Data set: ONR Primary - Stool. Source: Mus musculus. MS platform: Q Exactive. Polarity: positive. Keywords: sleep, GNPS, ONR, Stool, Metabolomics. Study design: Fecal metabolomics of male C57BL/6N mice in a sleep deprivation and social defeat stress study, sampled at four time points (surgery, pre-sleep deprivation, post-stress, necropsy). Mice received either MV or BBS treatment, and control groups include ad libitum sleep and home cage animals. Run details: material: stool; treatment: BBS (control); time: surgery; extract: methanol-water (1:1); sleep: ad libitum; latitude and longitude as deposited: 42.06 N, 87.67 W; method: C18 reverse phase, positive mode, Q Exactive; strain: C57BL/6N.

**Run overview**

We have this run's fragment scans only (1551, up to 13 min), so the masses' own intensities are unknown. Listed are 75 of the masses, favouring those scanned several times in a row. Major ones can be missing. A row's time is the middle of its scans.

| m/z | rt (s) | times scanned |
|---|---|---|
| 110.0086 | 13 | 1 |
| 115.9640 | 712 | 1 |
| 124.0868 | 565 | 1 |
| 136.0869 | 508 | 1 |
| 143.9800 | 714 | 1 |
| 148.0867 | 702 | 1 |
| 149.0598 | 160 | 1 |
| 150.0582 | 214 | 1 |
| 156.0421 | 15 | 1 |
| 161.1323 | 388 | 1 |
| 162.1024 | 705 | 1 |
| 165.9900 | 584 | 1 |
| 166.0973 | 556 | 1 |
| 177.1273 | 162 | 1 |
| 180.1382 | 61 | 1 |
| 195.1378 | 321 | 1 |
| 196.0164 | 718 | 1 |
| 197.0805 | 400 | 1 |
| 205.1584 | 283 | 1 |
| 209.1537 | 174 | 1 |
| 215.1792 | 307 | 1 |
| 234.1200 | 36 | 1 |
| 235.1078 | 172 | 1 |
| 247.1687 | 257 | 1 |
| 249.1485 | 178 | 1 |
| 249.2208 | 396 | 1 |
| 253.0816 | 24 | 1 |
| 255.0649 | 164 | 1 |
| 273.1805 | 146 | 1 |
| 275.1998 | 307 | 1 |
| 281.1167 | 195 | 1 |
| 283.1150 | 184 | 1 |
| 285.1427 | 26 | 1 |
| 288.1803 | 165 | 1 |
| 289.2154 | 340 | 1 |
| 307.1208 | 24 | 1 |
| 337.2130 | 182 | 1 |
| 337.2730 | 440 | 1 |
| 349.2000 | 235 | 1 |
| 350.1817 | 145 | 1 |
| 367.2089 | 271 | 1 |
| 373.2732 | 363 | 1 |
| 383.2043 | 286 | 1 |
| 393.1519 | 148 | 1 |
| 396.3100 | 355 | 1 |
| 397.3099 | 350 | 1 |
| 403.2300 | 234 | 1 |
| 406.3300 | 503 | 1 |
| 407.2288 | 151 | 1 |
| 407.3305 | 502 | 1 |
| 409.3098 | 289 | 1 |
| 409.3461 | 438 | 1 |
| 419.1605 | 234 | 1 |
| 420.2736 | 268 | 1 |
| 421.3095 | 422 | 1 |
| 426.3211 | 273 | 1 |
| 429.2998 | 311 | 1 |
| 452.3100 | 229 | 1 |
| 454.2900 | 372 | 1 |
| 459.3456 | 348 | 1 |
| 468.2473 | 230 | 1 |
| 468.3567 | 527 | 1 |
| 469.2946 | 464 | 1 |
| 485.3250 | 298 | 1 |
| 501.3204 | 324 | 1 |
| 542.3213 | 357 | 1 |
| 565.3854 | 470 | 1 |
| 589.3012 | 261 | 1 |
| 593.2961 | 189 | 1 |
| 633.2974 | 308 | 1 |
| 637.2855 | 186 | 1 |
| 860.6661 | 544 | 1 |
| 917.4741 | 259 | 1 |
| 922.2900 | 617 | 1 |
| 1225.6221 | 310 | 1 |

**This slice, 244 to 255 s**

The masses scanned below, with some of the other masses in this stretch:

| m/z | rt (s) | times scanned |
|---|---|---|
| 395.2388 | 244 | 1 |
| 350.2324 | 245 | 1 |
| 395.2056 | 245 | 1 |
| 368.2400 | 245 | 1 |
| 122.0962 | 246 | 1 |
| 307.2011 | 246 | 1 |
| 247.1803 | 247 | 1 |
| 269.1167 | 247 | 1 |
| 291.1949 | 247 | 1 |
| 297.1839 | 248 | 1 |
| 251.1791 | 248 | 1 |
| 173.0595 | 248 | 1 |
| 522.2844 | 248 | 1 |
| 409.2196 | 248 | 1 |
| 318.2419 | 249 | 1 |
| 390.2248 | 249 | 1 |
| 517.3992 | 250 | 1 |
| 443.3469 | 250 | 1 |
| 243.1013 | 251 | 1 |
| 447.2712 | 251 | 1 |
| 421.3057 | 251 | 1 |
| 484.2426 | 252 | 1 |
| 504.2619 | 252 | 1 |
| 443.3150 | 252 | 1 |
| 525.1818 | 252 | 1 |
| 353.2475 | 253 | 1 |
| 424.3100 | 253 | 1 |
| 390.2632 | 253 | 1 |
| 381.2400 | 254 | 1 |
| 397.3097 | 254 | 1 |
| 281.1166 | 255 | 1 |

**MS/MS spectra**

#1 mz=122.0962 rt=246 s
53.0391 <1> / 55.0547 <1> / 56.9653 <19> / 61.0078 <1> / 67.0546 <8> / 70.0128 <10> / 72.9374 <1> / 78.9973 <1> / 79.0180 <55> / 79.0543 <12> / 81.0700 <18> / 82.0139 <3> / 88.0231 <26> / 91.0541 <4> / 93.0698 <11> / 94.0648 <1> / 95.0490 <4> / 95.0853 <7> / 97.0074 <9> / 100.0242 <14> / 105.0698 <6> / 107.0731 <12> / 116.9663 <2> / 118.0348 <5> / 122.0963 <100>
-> Composition C8H12N+; not identified further.

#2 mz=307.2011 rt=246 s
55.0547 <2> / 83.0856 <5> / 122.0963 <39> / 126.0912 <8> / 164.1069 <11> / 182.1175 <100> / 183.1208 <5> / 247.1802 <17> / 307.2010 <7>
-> Tentative composition C17H27N2O3+. (p = 0.51).
Peak formulas, by exact mass:
- 83.0856 C6H11+
- 122.0963 C8H12N+
- 126.0912 C7H12NO+
- 164.1069 C10H14NO+
- 182.1175 C10H16NO2+
- 247.1802 C15H23N2O+
- 307.2010 C17H27N2O3+ precursor

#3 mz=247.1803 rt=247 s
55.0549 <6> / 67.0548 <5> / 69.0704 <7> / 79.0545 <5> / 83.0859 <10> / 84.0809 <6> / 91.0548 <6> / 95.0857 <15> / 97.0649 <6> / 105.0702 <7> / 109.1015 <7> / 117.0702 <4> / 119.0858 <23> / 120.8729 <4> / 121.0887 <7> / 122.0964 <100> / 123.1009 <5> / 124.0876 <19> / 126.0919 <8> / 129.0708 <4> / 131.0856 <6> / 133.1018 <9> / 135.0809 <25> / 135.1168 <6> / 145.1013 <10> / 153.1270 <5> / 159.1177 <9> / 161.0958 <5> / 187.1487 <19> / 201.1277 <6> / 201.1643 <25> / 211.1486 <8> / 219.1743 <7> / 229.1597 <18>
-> Composition C15H23N2O+; not identified further. A better scan would help confirm this. (p = 0.96).
Peak formulas, by exact mass:
- 55.0549 C4H7+
- 67.0548 C5H7+
- 69.0704 C5H9+
- 79.0545 C6H7+
- 83.0859 C6H11+
- 84.0809 C5H10N+
- 91.0548 C7H7+
- 95.0857 C7H11+
- 97.0649 C6H9O+
- 105.0702 C8H9+
- 109.1015 C8H13+
- 117.0702 C9H9+
- 119.0858 C9H11+
- 122.0964 C8H12N+
- 126.0919 C7H12NO+
- 131.0856 C10H11+
- 133.1018 C10H13+
- 135.0809 C9H11O+
- 135.1168 C10H15+
- 145.1013 C11H13+
- 153.1270 C10H17O+
- 159.1177 C12H15+
- 161.0958 C11H13O+
- 187.1487 C14H19+
- 201.1277 C14H17O+

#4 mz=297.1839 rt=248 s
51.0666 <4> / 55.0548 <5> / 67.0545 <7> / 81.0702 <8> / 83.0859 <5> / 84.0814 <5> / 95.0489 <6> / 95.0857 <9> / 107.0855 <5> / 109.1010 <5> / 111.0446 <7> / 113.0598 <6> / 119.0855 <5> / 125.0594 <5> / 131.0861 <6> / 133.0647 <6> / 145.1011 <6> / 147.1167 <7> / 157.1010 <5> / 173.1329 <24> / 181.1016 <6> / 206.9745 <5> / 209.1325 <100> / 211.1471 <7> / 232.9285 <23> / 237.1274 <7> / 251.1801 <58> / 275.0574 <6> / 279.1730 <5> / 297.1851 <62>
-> Composition C20H25O2+; not identified further. (p = 0.98).
Peak formulas, by exact mass:
- 55.0548 C4H7+
- 67.0545 C5H7+
- 81.0702 C6H9+
- 83.0859 C6H11+
- 95.0489 C6H7O+
- 95.0857 C7H11+
- 107.0855 C8H11+
- 109.1010 C8H13+
- 111.0446 C6H7O2+
- 113.0598 C6H9O2+
- 119.0855 C9H11+
- 125.0594 C7H9O2+
- 131.0861 C10H11+
- 133.0647 C9H9O+
- 145.1011 C11H13+
- 147.1167 C11H15+
- 157.1010 C12H13+
- 173.1329 C13H17+
- 181.1016 C14H13+
- 209.1325 C16H17+
- 211.1471 C16H19+
- 237.1274 C17H17O+
- 251.1801 C19H23+
- 297.1851 C20H25O2+ precursor

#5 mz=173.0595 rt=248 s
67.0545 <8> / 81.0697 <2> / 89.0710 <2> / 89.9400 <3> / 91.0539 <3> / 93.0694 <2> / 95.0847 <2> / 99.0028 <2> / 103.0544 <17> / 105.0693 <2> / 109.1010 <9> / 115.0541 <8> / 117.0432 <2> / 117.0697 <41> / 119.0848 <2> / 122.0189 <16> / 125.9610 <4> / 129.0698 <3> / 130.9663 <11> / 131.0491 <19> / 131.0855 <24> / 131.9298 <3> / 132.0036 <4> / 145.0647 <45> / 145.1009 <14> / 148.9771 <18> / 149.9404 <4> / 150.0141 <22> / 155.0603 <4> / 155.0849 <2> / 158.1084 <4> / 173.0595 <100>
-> Composition C11H9O2+; not identified further. (p = 1.00).
Peak formulas, by exact mass:
- 91.0539 C7H7+
- 103.0544 C8H7+
- 115.0541 C9H7+
- 117.0697 C9H9+
- 129.0698 C10H9+
- 131.0491 C9H7O+
- 145.0647 C10H9O+
- 173.0595 C11H9O2+ precursor

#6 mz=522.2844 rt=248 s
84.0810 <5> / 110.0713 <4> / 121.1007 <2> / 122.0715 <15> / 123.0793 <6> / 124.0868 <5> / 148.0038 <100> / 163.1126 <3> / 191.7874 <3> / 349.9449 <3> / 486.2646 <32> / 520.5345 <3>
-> Ion C26H45NNaO6S+, likely [M+Na]+ of C26H45NO6S; structure open. (p = 0.82). Class: Steroids and steroid derivatives.
Candidates for C26H45NO6S [M+Na]+, with the chance of each:
- Taurodeoxycholic acid, CC(CCC(=O)NCCS(=O)(=O)O)C1CCC2C3CCC4CC(O)CCC4(C)C3CC(O)C12C: 0.23
- CC(CCC(=O)NCCS(=O)(=O)O)C1CCC2C1C(C)CC1C2C(O)CC2CC(O)CCC21C: 0.06
- something else: 0.71
Peak formulas, by exact mass:
- 84.0810 C5H10N+
- 122.0715 C8H10O+•

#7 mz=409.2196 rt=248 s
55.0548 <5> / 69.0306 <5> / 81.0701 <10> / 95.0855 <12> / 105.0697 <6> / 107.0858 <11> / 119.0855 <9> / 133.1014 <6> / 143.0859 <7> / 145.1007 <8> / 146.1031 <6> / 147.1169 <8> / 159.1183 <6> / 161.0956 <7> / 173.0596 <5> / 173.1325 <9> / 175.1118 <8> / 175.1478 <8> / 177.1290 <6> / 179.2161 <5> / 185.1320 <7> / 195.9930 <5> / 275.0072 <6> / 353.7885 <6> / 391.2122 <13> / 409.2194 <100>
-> Tentative composition C22H33O7+. A better scan would help confirm this. (p = 0.75).
Peak formulas, by exact mass:
- 55.0548 C4H7+
- 81.0701 C6H9+
- 95.0855 C7H11+
- 105.0697 C8H9+
- 107.0858 C8H11+
- 119.0855 C9H11+
- 133.1014 C10H13+
- 143.0859 C11H11+
- 145.1007 C11H13+
- 147.1169 C11H15+
- 161.0956 C11H13O+
- 173.0596 C11H9O2+
- 173.1325 C13H17+
- 175.1118 C12H15O+
- 175.1478 C13H19+
- 185.1320 C14H17+
- 391.2122 C22H31O6+
- 409.2194 C22H33O7+ precursor

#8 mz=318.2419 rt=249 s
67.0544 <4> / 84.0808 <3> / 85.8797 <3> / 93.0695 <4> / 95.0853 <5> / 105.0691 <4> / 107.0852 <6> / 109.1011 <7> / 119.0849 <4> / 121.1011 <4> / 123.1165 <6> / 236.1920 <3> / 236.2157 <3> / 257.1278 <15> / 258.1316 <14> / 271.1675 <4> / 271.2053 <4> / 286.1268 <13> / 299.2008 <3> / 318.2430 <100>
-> Tentative composition C20H32NO2+.

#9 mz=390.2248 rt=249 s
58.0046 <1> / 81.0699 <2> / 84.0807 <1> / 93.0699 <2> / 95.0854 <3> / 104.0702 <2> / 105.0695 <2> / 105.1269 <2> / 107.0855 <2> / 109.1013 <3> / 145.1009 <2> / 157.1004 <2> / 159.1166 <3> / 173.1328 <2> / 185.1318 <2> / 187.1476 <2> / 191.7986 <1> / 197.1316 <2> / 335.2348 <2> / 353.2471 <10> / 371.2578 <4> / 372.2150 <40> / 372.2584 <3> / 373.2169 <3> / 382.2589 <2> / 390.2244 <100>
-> Tentative composition C20H33NNaO5+. (p = 0.51).
Peak formulas, by exact mass:
- 81.0699 C6H9+
- 95.0854 C7H11+
- 104.0702 C4H10NO2+
- 105.0695 C8H9+
- 107.0855 C8H11+
- 109.1013 C8H13+
- 145.1009 C11H13+
- 157.1004 C12H13+
- 159.1166 C12H15+
- 173.1328 C13H17+
- 185.1318 C14H17+
- 187.1476 C14H19+
- 197.1316 C15H17+
- 372.2150 C20H31NNaO4+
- 390.2244 C20H33NNaO5+ precursor

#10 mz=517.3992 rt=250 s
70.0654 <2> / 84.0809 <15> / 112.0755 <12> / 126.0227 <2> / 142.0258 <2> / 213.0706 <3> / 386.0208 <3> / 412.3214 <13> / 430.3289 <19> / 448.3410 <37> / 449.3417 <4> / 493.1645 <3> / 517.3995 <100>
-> Tentative composition C31H53N2O4+. May be an in-source fragment. (p = 0.64).
Peak formulas, by exact mass:
- 70.0654 C4H8N+
- 84.0809 C5H10N+
- 112.0755 C6H10NO+
- 213.0706 C17H9+
- 412.3214 C27H42NO2+
- 448.3410 C27H46NO4+
- 517.3995 C31H53N2O4+ precursor

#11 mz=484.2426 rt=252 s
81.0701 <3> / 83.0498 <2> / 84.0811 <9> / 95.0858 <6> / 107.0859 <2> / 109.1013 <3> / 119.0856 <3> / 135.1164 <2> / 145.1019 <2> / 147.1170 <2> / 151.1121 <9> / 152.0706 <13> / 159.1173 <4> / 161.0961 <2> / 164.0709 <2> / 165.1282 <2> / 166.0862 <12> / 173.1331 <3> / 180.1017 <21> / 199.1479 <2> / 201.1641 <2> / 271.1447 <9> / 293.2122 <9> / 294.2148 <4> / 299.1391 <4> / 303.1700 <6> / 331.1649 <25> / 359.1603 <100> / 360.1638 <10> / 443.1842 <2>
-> Ion C26H34N3O6+, likely [M+H]+ of C26H33N3O6; structure open. (p = 0.90).
Peak formulas, by exact mass:
- 84.0811 C5H10N+
- 95.0858 C7H11+
- 151.1121 C10H15O+
- 152.0706 C8H10NO2+
- 166.0862 C9H12NO2+
- 180.1017 C10H14NO2+
- 271.1447 C16H19N2O2+
- 303.1700 C17H23N2O3+
- 331.1649 C18H23N2O4+
- 359.1603 C19H23N2O5+

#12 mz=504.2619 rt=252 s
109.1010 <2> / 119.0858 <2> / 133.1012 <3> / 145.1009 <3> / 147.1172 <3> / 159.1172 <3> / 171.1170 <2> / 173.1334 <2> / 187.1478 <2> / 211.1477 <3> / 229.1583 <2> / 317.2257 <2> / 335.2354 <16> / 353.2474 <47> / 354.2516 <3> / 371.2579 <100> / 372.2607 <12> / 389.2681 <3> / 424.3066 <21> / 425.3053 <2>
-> Tentative composition C24H42NO8S+.

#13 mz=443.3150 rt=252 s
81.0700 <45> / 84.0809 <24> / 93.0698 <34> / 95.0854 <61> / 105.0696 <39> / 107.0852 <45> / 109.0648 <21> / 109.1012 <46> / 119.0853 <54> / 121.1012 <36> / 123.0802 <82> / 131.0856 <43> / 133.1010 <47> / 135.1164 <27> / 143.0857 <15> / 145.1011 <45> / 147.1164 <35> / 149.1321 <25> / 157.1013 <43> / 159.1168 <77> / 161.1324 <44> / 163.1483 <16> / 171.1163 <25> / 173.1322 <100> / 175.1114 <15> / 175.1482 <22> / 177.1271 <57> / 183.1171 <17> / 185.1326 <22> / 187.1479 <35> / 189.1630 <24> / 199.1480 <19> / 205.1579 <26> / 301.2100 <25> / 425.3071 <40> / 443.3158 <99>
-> Formula only (level 4): ion C28H43O4+; adduct uncertain.
Peak formulas, by exact mass:
- 81.0700 C6H9+
- 93.0698 C7H9+
- 95.0854 C7H11+
- 105.0696 C8H9+
- 107.0852 C8H11+
- 109.0648 C7H9O+
- 109.1012 C8H13+
- 119.0853 C9H11+
- 121.1012 C9H13+
- 123.0802 C8H11O+
- 131.0856 C10H11+
- 133.1010 C10H13+
- 135.1164 C10H15+
- 143.0857 C11H11+
- 145.1011 C11H13+
- 147.1164 C11H15+
- 149.1321 C11H17+
- 157.1013 C12H13+
- 159.1168 C12H15+
- 161.1324 C12H17+
- 163.1483 C12H19+
- 171.1163 C13H15+
- 173.1322 C13H17+
- 175.1114 C12H15O+
- 175.1482 C13H19+
- 177.1271 C12H17O+
- 183.1171 C14H15+
- 185.1326 C14H17+
- 187.1479 C14H19+
- 189.1630 C14H21+
- 199.1480 C15H19+
- 205.1579 C14H21O+
- 443.3158 C28H43O4+ precursor

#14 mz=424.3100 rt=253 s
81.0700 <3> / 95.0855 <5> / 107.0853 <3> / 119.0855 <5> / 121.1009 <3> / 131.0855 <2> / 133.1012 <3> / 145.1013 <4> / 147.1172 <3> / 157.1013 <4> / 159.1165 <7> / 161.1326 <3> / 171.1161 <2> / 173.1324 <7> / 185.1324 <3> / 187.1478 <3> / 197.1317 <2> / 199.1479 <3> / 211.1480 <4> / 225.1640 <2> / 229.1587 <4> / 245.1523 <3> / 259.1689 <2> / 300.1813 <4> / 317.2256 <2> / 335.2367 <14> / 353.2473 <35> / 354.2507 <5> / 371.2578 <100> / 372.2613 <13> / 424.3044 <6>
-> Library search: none. No formula scored well. Low-mass fragments fit 173.1324 C13H17+, 159.1165 C12H15+, 119.0855 C9H11+, 95.0855 C7H11+.

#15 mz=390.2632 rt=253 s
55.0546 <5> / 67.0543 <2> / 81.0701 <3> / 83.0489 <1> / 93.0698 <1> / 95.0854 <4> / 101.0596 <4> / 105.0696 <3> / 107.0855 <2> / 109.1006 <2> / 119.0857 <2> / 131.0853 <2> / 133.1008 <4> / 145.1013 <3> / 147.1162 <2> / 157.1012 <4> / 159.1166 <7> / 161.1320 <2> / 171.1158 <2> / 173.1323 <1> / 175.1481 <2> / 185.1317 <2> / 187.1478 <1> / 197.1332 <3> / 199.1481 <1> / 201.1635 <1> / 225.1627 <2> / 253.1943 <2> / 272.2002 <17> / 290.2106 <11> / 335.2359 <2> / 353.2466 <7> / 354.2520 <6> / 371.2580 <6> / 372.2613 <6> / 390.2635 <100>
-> Tentative composition C23H36NO4+. (p = 0.59).
Peak formulas, by exact mass:
- 55.0546 C4H7+
- 67.0543 C5H7+
- 81.0701 C6H9+
- 83.0489 C5H7O+
- 93.0698 C7H9+
- 95.0854 C7H11+
- 101.0596 C5H9O2+
- 105.0696 C8H9+
- 107.0855 C8H11+
- 109.1006 C8H13+
- 119.0857 C9H11+
- 131.0853 C10H11+
- 133.1008 C10H13+
- 145.1013 C11H13+
- 147.1162 C11H15+
- 157.1012 C12H13+
- 159.1166 C12H15+
- 161.1320 C12H17+
- 171.1158 C13H15+
- 173.1323 C13H17+
- 175.1481 C13H19+
- 185.1317 C14H17+
- 187.1478 C14H19+
- 197.1332 C15H17+
- 199.1481 C15H19+
- 201.1635 C15H21+
- 225.1627 C17H21+
- 253.1943 C19H25+
- 272.2002 C18H26NO+
- 290.2106 C18H28NO2+
- 390.2635 C23H36NO4+ precursor

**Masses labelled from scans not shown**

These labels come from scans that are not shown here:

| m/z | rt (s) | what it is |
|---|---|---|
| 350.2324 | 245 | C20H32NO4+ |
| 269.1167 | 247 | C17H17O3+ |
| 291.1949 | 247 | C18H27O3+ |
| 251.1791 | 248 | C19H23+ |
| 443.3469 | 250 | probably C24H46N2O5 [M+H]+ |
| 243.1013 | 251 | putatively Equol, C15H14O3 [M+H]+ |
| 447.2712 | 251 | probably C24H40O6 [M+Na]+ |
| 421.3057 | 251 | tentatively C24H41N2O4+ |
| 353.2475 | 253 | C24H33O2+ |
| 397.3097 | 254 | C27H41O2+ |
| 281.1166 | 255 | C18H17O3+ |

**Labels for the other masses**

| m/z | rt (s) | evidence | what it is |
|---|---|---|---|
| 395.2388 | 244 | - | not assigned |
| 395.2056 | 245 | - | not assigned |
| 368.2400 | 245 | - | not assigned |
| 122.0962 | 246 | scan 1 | probably C8H12N+ |
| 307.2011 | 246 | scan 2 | tentatively C17H27N2O3+ |
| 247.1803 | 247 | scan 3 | probably C15H23N2O+ |
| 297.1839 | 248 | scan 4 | C20H25O2+ |
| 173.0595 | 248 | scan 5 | C11H9O2+ |
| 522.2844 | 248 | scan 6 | probably C26H45NO6S [M+Na]+ |
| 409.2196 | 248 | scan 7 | tentatively C22H33O7+ |
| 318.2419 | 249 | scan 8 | tentatively C20H32NO2+ |
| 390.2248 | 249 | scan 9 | tentatively C20H33NNaO5+ |
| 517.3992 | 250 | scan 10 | tentatively C31H53N2O4+ |
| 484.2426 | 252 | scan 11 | probably C26H33N3O6 [M+H]+ |
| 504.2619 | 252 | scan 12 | tentatively C24H42NO8S+ |
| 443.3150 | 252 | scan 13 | C28H43O4+ |
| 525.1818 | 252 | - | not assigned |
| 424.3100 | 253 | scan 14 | not assigned |
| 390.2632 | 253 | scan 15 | tentatively C23H36NO4+ |
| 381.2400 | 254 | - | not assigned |